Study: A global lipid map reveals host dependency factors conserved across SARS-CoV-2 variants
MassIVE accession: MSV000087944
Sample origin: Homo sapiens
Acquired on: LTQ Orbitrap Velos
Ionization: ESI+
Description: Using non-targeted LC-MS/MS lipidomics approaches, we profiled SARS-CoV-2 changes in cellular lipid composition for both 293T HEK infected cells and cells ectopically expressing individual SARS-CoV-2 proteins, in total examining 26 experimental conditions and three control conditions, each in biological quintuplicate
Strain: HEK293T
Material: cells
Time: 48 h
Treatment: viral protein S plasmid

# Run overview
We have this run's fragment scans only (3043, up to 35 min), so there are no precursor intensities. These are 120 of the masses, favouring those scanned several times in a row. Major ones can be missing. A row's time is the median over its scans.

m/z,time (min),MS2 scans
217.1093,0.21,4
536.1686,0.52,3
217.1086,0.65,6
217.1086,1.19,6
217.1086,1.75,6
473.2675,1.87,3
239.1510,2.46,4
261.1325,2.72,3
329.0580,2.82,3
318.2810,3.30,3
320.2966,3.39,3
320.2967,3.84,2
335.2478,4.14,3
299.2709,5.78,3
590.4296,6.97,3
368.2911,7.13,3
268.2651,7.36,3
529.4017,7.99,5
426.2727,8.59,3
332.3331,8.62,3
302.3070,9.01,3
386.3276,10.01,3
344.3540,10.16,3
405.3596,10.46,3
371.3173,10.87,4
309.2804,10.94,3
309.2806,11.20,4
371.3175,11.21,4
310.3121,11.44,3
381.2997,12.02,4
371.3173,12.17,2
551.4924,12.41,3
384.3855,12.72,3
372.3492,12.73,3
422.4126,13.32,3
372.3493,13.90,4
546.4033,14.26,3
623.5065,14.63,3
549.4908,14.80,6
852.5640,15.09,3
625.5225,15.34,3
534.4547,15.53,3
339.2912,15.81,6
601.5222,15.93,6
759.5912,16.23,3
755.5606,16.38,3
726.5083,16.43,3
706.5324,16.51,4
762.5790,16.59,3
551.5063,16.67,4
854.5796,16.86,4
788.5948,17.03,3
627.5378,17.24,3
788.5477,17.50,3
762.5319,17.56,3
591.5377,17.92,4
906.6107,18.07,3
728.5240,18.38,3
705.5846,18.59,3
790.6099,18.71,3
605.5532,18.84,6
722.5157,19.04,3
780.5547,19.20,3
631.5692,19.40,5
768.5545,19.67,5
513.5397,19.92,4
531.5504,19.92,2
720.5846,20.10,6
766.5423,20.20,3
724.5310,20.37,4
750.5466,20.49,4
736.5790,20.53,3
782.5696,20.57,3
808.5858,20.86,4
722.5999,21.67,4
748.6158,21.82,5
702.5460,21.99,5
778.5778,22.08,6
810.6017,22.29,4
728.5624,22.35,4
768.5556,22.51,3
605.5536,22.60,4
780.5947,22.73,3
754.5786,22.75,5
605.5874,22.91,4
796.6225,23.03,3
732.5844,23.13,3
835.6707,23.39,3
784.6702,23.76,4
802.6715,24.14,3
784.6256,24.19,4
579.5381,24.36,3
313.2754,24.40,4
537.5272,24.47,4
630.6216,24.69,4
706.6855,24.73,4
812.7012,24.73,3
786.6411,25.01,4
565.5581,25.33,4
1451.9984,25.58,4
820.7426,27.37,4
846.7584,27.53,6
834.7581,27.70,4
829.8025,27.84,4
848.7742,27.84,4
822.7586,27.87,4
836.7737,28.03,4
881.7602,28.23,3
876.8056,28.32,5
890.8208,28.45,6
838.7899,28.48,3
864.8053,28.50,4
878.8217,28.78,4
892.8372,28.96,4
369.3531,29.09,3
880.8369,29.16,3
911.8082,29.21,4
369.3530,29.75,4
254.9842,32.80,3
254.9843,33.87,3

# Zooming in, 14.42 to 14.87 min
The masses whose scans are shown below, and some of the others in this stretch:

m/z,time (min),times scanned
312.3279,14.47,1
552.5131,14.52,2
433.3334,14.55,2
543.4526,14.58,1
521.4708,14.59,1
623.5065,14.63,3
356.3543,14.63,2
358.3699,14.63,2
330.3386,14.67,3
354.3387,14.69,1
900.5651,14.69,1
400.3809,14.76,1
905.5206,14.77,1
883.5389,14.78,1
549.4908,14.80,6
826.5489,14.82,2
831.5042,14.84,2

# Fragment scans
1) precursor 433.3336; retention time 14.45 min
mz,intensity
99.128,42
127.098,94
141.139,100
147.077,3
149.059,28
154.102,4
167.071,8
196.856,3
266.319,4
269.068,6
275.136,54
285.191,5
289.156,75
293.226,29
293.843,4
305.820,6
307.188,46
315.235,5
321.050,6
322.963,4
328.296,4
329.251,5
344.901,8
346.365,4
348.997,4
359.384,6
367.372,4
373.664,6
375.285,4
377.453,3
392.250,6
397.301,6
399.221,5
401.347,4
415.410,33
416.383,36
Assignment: Tentative composition C27H45O4+. A better scan would help confirm this. Some main peaks are unassigned, so the spectrum may be mixed.

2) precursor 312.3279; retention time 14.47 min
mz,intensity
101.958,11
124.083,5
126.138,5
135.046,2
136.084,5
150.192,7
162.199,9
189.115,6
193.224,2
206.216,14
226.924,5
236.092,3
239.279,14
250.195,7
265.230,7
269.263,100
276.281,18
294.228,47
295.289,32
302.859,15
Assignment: Tentative composition C20H42NO+. This ion alone may not settle the call. Some main peaks are unassigned, so the spectrum may be mixed.

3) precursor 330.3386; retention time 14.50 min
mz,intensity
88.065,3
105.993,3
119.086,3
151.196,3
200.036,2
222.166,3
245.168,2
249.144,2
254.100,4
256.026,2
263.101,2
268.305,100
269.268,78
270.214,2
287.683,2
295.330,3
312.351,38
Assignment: Tentative composition C20H44NO2+. Some main peaks are unassigned, so the spectrum may be mixed.

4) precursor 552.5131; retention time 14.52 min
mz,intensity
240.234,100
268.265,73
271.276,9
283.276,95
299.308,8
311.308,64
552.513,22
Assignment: Ranked ion formulas (unconfirmed): C33H66N3O3+ 0.10. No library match.

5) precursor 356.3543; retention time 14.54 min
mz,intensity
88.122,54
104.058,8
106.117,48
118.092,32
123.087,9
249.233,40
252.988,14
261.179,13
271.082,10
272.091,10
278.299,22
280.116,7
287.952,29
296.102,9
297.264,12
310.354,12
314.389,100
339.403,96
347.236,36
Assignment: Tentative composition C22H46NO2+. A better scan would help confirm this. Some main peaks are unassigned, so the spectrum may be mixed.

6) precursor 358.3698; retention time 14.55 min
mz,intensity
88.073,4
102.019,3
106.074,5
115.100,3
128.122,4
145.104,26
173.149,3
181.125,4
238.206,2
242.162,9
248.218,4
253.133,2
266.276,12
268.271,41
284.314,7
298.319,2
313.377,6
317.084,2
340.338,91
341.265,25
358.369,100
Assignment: Tentative composition C22H48NO2+.

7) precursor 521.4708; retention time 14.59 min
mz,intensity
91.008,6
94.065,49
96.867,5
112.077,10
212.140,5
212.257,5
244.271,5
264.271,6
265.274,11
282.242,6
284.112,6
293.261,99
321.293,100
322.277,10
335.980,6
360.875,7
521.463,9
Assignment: Ranked ion formulas (unconfirmed): C32H61N2O3+ 0.74. If right, neutral C32H60N2O3, [M+H]+. Assuming C32H61N2O3+: assigned product ions: 322.277 C20H36NO2+, 321.293 C20H37N2O+, 293.261 C18H33N2O+, 112.077 C6H10NO+, 94.065 C6H8N+. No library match.

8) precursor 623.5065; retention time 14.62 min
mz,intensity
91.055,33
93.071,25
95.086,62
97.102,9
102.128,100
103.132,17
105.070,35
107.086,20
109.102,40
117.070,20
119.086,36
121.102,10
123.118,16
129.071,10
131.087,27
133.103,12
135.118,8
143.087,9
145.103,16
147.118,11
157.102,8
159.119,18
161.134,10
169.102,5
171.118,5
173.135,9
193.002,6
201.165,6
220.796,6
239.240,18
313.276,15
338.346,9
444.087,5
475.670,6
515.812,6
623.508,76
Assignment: The ion is C41H67O4+.
Assigned peaks:
91.055 C7H7+
93.071 C7H9+
95.086 C7H11+
97.102 C7H13+
105.070 C8H9+
107.086 C8H11+
109.102 C8H13+
117.070 C9H9+
119.086 C9H11+
121.102 C9H13+
123.118 C9H15+
129.071 C10H9+
131.087 C10H11+
133.103 C10H13+
135.118 C10H15+
143.087 C11H11+
145.103 C11H13+
147.118 C11H15+
157.102 C12H13+
159.119 C12H15+
161.134 C12H17+
169.102 C13H13+
171.118 C13H15+
201.165 C15H21+
313.276 C19H37O3+
623.508 C41H67O4+ precursor

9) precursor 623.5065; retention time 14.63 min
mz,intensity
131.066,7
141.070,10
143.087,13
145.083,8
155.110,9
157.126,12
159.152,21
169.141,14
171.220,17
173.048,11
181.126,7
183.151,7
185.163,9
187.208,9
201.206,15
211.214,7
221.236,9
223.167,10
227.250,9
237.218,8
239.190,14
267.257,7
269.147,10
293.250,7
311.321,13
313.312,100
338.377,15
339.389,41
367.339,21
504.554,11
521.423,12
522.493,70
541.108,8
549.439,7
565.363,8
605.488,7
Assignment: The ion is C41H67O4+. A better scan would help confirm this. Some main peaks are unassigned, so the spectrum may be mixed.

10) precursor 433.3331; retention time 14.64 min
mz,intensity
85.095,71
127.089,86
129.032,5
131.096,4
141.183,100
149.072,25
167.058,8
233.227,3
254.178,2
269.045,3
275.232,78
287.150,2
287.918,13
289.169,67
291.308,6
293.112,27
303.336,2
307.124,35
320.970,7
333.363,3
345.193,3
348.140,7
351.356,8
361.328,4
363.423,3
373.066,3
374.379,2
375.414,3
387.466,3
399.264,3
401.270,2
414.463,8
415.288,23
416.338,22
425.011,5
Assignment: Tentative composition C27H45O4+. A better scan would help confirm this. Some main peaks are unassigned, so the spectrum may be mixed.

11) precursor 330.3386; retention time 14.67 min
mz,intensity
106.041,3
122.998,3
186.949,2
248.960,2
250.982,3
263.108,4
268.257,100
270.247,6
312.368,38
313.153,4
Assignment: Tentative composition C20H44NO2+. Some main peaks are unassigned, so the spectrum may be mixed.

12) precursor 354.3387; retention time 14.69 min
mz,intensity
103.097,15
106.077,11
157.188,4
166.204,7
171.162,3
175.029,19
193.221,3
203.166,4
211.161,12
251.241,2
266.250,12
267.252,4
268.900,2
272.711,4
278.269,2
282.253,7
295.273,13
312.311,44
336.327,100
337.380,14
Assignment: Tentative composition C22H44NO2+.

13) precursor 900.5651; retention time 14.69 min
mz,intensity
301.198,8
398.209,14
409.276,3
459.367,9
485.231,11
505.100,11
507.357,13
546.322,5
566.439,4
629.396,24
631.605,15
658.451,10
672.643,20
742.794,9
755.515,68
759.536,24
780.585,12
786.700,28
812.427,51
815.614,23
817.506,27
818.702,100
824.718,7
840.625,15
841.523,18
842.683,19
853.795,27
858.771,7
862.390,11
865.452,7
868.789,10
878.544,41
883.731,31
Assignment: Tentative composition C47H83NO13P+. A better scan would help confirm this. Some main peaks are unassigned, so the spectrum may be mixed.

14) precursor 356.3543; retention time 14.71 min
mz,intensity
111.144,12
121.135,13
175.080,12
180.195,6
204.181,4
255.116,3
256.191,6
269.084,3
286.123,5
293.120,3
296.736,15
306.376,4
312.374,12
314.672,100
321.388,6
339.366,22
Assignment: Tentative composition C22H46NO2+. Some main peaks are unassigned, so the spectrum may be mixed.

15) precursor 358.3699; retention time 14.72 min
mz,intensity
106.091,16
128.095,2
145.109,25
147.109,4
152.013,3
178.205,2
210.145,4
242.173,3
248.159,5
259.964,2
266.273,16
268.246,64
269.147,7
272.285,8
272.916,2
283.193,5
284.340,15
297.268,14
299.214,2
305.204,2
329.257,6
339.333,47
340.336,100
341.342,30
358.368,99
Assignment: The ion is C22H48NO2+.

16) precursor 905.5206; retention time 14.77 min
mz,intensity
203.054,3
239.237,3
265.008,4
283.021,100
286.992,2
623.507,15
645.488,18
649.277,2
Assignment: [M+Na]+ of PI 38:6, C47H79O13P.
Assigned peaks:
283.021 C6H13NaO9P+
623.507 C41H67O4+

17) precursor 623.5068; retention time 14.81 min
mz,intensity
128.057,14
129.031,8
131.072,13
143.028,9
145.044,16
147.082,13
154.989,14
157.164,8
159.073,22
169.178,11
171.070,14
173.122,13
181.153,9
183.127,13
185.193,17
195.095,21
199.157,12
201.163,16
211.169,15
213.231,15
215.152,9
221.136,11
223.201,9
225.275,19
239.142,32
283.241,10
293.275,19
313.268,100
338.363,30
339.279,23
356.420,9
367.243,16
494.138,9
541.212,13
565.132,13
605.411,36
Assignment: The ion is C41H67O4+. A better scan would help confirm this. Some main peaks are unassigned, so the spectrum may be mixed.

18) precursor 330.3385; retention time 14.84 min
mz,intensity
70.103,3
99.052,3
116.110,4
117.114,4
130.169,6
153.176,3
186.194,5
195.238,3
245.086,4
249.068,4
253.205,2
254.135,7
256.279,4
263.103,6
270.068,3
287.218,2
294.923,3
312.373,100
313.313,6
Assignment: Tentative composition C20H44NO2+. Some main peaks are unassigned, so the spectrum may be mixed.

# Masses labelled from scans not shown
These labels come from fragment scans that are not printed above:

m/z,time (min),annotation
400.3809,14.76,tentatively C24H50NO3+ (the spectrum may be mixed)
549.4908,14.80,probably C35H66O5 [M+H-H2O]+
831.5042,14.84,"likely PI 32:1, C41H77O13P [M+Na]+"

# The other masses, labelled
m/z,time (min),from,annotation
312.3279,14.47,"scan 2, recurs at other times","tentatively C20H42NO+ (the spectrum may be mixed) (perhaps background, or a peak's tail)"
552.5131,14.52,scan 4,not assigned
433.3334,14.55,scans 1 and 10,tentatively C27H45O4+ (the spectrum may be mixed)
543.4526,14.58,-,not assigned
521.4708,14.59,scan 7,not assigned
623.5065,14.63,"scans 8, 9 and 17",C41H67O4+
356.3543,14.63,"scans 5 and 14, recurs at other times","tentatively C22H46NO2+ (the spectrum may be mixed) (perhaps background, or a peak's tail)"
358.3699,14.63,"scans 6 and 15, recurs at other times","tentatively C22H48NO2+ (perhaps background, or a peak's tail)"
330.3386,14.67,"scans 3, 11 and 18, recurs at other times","tentatively C20H44NO2+ (the spectrum may be mixed) (perhaps background, or a peak's tail)"
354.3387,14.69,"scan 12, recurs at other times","tentatively C22H44NO2+ (perhaps background, or a peak's tail)"
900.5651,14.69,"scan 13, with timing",probably [M+NH4]+ of the molecule that gives 905.5206 (PI 38:6)
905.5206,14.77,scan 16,"PI 38:6, C47H79O13P [M+Na]+"
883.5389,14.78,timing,probably [M+H]+ of the molecule that gives 905.5206 (PI 38:6)
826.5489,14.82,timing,probably [M+NH4]+ of the molecule that gives 831.5042 (likely PI 32:1)

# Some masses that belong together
- At 14.77 min, 3 masses probably come from one molecule, PI 38:6 (C47H79O13P): 905.5206 [M+Na]+, 883.5389 [M+H]+ and 900.5651 [M+NH4]+.
- At 14.84 min, 2 masses probably come from one molecule, likely PI 32:1 (C41H77O13P): 831.5042 [M+Na]+ and 826.5489 [M+NH4]+.